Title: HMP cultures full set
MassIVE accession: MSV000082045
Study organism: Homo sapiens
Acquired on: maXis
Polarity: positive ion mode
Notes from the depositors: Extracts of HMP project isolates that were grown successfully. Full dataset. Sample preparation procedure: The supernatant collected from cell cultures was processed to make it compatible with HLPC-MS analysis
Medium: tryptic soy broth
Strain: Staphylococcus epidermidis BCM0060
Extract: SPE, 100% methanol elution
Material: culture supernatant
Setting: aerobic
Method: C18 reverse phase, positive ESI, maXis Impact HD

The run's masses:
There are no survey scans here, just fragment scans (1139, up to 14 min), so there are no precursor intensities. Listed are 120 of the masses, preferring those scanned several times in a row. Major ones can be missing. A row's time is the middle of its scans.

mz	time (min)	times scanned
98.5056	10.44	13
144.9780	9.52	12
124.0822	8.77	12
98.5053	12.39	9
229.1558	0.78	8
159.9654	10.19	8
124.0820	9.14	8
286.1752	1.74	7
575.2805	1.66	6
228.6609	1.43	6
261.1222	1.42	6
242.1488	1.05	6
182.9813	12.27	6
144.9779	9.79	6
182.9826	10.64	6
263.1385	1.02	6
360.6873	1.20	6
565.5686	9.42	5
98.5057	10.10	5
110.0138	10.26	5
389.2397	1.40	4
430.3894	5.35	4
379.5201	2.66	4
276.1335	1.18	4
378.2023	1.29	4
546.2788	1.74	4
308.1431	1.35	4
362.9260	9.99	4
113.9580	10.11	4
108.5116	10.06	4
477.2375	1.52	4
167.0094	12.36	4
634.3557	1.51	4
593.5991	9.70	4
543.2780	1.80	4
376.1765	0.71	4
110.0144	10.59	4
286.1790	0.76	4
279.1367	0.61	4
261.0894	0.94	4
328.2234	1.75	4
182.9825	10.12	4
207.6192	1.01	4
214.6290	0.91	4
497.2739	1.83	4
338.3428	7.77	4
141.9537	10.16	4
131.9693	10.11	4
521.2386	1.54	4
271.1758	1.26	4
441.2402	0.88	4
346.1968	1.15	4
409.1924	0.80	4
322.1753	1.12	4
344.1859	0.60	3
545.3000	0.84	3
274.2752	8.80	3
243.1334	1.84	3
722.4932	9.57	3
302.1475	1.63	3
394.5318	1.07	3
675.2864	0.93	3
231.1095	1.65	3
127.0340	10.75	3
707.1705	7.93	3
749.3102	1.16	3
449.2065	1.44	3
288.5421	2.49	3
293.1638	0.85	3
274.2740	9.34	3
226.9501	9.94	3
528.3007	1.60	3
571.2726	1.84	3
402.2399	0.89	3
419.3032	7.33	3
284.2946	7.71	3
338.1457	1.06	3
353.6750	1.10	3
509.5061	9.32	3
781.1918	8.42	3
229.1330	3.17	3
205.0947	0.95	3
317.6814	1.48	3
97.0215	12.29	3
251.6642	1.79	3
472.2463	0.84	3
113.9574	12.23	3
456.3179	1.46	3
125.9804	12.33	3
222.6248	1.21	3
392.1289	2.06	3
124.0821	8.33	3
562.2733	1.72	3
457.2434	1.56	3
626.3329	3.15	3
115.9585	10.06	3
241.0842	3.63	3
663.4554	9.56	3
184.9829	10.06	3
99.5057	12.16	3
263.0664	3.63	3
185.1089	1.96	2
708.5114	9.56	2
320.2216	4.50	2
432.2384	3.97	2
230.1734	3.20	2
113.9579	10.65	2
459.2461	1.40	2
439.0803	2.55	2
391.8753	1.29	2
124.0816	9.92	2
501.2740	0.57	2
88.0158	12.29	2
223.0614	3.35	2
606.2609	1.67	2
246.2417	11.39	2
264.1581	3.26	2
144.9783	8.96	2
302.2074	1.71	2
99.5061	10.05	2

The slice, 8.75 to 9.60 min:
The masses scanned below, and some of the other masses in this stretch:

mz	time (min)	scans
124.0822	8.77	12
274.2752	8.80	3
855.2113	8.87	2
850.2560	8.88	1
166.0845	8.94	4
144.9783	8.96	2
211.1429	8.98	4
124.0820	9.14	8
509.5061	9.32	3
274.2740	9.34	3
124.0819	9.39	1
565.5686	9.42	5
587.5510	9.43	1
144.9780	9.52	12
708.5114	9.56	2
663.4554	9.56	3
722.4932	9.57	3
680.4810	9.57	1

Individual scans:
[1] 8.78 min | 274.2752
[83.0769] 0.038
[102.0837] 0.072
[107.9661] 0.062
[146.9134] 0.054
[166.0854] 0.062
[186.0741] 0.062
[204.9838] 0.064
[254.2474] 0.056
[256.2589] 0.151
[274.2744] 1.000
The ion is C16H36NO2+. A better scan would help confirm this.

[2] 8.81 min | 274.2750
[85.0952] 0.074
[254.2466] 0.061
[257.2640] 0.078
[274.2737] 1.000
Tentative composition C16H36NO2+.

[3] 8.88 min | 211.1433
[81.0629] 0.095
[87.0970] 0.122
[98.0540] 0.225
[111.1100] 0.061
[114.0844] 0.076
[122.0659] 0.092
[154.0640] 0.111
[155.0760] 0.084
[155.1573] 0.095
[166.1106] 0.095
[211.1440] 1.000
The ion is C11H19N2O2+. A better scan would help confirm this.

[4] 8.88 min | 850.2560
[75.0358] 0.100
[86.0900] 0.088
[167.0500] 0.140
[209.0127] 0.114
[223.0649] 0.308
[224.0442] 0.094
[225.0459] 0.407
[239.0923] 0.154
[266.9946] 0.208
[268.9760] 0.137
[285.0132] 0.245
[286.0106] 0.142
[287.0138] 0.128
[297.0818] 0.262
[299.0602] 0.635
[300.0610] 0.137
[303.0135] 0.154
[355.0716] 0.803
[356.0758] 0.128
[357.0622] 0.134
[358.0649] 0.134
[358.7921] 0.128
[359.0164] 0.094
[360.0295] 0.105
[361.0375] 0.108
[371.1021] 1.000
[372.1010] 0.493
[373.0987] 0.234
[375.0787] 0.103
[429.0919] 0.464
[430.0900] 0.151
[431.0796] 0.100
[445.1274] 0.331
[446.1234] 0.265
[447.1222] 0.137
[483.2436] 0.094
Likely siloxane background ion.

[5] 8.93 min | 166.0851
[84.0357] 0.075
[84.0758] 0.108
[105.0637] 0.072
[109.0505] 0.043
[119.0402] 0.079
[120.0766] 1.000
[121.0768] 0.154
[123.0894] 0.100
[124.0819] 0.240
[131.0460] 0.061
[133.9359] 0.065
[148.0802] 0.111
Tentative composition C9H12NO2+. A better scan would help confirm this.

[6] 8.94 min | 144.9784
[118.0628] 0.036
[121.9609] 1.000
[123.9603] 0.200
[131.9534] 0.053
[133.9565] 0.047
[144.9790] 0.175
Likely inorganic or metal-containing ion. A better scan would help confirm this.

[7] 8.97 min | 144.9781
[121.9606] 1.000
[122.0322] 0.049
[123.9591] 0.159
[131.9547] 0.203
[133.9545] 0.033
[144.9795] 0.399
Likely inorganic or metal-containing ion. A better scan would help confirm this.

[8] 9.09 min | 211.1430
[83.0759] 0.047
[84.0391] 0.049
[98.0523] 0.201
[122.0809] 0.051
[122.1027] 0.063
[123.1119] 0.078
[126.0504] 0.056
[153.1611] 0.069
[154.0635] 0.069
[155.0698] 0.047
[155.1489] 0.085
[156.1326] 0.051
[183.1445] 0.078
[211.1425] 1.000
Tentative composition C11H19N2O2+. A better scan would help confirm this.

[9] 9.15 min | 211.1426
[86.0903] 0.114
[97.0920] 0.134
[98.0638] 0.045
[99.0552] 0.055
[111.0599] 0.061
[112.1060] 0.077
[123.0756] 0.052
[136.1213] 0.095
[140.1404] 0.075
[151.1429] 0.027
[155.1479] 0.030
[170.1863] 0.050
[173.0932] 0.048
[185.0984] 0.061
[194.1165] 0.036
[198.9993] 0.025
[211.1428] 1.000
Tentative composition C11H19N2O2+. A better scan would help confirm this.

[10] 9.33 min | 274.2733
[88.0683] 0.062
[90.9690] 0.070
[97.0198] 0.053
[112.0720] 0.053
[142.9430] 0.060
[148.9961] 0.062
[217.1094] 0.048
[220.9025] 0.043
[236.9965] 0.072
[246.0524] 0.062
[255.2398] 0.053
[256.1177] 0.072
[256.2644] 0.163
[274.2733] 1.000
Tentative composition C16H36NO2+.

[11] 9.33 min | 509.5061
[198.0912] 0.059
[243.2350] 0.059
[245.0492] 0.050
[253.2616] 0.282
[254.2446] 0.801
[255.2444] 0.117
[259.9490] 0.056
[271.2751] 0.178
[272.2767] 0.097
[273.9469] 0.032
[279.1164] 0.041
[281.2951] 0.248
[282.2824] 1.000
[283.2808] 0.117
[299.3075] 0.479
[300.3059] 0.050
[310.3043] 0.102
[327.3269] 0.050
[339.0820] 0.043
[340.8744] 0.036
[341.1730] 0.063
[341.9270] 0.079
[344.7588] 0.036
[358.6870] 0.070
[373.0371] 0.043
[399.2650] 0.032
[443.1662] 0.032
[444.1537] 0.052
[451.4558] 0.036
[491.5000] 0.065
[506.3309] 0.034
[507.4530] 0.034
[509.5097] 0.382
The ion is C32H65N2O2+. A better scan would help confirm this. Much of the strong signal is not assigned to this ion.

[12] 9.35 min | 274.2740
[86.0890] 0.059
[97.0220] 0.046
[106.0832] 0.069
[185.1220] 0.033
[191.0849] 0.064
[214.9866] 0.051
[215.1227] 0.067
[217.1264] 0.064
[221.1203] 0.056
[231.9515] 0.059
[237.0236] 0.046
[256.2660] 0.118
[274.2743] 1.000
Tentative composition C16H36NO2+.

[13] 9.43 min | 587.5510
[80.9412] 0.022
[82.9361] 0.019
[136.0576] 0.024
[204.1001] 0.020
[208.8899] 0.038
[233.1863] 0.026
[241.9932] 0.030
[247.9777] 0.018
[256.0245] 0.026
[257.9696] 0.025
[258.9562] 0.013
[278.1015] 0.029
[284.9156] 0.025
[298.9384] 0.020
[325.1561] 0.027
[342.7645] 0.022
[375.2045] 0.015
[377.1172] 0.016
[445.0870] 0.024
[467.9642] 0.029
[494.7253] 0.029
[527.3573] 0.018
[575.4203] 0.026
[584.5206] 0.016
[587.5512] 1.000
The ion is C36H72N2NaO2+. This ion alone may not settle the call.

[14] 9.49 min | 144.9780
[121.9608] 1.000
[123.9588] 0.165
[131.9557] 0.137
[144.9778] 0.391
Likely inorganic or metal-containing ion.

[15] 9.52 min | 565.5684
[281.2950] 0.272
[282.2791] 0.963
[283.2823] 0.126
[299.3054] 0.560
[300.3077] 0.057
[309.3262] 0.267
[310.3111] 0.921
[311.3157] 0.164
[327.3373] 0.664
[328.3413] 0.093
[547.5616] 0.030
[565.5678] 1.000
Likely N-[2-(hexadecanoylamino)ethyl]octadecanamide, CCCCCCCCCCCCCCCCCC(=O)NCCNC(=O)CCCCCCCCCCCCCCC or a close isomer (C36H72N2O2, [M+H]+). Likely class: Fatty Acyls.
Annotated peaks:
  m/z 281.2950 C18H37N2+
  m/z 282.2791 C18H36NO+
  m/z 299.3054 C18H39N2O+
  m/z 309.3262 C20H41N2+
  m/z 310.3111 C20H40NO+
  m/z 327.3373 C20H43N2O+
  m/z 565.5678 C36H73N2O2+ precursor

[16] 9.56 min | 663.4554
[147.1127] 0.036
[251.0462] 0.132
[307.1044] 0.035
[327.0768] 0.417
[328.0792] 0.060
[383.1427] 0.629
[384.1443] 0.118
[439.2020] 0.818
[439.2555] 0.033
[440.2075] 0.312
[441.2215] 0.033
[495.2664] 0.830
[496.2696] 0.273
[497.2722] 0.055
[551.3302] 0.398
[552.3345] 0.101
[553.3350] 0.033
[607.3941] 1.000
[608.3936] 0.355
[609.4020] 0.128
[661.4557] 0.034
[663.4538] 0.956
[M+H]+, C42H63O4P, CC(C)(C)c1ccc(OP(=O)(Oc2ccc(C(C)(C)C)cc2C(C)(C)C)Oc2ccc(C(C)(C)C)cc2C(C)(C)C)c(C(C)(C)C)c1, Tris(2,4-di-tert-butylphenyl)phosphate [level 2].
Annotated peaks:
  m/z 327.0768 C18H16O4P+
  m/z 439.2020 C26H32O4P+
  m/z 495.2664 C30H40O4P+
  m/z 551.3302 C34H48O4P+
  m/z 608.3936 C38H57O4P+•
  m/z 609.4020 C38H58O4P+
  m/z 663.4538 C42H64O4P+ precursor

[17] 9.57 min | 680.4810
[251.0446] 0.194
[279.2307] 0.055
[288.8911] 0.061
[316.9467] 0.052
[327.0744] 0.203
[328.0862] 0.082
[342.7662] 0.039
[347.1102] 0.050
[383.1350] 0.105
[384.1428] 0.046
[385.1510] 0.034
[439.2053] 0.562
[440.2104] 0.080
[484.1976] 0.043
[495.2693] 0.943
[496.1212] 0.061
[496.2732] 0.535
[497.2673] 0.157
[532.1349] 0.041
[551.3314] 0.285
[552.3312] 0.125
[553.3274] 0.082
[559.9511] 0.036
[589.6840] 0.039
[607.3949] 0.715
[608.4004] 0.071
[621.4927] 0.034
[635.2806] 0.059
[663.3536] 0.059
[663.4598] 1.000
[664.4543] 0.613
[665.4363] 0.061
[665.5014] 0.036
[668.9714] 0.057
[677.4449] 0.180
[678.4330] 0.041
Appears at about the same time as scan 16, and the two masses fit one molecule, C42H63O4P, as [M+H]+ there and [M+NH4]+ here. The ion is then C42H67NO4P+.

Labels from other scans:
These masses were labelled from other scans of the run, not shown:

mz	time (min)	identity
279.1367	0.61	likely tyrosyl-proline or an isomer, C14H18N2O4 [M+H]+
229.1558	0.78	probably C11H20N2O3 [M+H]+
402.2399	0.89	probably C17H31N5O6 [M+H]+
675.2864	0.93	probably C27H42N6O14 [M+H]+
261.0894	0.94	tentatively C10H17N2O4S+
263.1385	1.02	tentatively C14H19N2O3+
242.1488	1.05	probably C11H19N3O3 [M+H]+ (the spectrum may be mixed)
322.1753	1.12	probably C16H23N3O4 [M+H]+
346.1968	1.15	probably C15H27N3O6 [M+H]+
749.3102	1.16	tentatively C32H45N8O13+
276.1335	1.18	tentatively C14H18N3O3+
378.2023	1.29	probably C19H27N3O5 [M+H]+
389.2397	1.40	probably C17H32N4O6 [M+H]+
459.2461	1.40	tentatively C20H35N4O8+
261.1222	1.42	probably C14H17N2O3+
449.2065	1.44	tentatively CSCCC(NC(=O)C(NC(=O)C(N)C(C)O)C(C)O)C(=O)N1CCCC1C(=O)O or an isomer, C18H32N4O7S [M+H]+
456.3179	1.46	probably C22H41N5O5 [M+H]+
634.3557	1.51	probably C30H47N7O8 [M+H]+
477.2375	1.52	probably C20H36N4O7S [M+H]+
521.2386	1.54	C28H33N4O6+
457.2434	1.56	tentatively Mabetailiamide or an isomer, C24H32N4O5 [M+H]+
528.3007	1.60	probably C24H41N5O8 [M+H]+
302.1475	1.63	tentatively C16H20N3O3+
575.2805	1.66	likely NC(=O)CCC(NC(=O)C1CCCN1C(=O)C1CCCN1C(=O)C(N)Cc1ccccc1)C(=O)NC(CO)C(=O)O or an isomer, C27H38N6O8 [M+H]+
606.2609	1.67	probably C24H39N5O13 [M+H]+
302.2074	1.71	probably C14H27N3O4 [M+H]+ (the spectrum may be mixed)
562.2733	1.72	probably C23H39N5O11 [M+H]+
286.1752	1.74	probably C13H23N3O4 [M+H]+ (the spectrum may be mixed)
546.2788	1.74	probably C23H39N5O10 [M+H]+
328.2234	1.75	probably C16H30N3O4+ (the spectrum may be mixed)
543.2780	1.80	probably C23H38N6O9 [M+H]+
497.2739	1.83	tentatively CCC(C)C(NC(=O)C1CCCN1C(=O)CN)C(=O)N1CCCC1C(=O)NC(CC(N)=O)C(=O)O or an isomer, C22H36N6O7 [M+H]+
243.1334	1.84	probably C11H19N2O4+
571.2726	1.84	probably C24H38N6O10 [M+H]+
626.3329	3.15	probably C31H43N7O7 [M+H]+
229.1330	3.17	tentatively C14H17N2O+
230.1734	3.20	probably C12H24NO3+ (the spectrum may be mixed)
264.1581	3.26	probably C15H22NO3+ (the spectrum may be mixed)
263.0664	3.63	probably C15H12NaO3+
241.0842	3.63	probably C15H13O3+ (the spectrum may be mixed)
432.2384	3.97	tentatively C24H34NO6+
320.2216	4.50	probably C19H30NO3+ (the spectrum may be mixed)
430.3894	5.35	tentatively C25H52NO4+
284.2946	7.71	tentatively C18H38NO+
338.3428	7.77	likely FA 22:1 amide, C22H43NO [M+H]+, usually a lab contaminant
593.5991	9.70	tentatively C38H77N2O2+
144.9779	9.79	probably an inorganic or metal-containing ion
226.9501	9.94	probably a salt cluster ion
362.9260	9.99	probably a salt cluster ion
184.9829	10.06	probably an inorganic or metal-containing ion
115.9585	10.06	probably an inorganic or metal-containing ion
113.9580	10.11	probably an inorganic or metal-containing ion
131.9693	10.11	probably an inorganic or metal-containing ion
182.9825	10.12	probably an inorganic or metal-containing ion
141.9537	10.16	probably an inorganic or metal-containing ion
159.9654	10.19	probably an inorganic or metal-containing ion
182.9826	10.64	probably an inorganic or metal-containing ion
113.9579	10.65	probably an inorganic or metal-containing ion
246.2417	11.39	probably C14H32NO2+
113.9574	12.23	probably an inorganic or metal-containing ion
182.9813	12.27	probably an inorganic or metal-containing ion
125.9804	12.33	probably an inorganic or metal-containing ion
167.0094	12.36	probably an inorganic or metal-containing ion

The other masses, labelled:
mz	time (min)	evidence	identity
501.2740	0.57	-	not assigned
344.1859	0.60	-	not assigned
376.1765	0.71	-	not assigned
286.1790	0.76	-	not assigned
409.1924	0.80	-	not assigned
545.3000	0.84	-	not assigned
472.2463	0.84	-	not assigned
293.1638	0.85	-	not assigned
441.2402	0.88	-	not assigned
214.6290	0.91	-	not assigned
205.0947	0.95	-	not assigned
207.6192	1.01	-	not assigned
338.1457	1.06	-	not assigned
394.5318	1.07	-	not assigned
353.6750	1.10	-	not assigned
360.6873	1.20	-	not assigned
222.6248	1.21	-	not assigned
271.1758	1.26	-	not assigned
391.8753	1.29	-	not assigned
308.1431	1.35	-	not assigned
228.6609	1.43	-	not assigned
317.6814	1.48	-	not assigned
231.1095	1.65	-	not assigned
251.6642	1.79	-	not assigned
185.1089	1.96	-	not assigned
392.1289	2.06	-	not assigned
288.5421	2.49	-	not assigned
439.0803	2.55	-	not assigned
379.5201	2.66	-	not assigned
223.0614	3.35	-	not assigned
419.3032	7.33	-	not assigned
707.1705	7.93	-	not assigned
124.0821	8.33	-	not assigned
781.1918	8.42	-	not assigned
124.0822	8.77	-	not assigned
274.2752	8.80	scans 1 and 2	probably C16H36NO2+
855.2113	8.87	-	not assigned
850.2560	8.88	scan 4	probably a siloxane background ion
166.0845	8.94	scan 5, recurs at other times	tentatively C9H12NO2+ (perhaps background, or a peak's tail)
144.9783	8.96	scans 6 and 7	probably an inorganic or metal-containing ion
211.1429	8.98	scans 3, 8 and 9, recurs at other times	probably C11H19N2O2+ (perhaps background, or a peak's tail)
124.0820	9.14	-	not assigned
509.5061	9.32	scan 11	probably C32H65N2O2+ (the spectrum may be mixed)
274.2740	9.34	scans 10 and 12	tentatively C16H36NO2+
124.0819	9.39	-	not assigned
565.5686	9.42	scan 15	likely N-[2-(hexadecanoylamino)ethyl]octadecanamide or an isomer, C36H72N2O2 [M+H]+, usually a lab contaminant
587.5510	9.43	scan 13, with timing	probably [M+Na]+ of the molecule that gives 565.5686 (likely N-[2-(hexadecanoylamino)ethyl]octadecanamide or an isomer), usually a lab contaminant
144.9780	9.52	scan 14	probably an inorganic or metal-containing ion
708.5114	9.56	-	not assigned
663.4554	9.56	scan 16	putatively Tris(2,4-di-tert-butylphenyl)phosphate, C42H63O4P [M+H]+, usually a lab contaminant
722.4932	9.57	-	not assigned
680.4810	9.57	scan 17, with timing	probably [M+NH4]+ of the molecule that gives 663.4554 (putatively Tris(2,4-di-tert-butylphenyl)phosphate), usually a lab contaminant
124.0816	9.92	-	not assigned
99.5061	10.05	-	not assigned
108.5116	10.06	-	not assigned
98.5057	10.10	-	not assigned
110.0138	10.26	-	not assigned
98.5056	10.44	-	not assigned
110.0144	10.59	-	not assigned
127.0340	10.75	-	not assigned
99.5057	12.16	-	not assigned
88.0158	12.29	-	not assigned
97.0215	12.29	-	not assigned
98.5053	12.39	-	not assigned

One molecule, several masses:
- At 9.42 min, 2 masses probably come from one molecule, likely N-[2-(hexadecanoylamino)ethyl]octadecanamide or an isomer (C36H72N2O2), usually a lab contaminant: 565.5686 [M+H]+ and 587.5510 [M+Na]+.
- At 9.56 min, 2 masses probably come from one molecule, putatively Tris(2,4-di-tert-butylphenyl)phosphate (C42H63O4P), usually a lab contaminant: 663.4554 [M+H]+ and 680.4810 [M+NH4]+.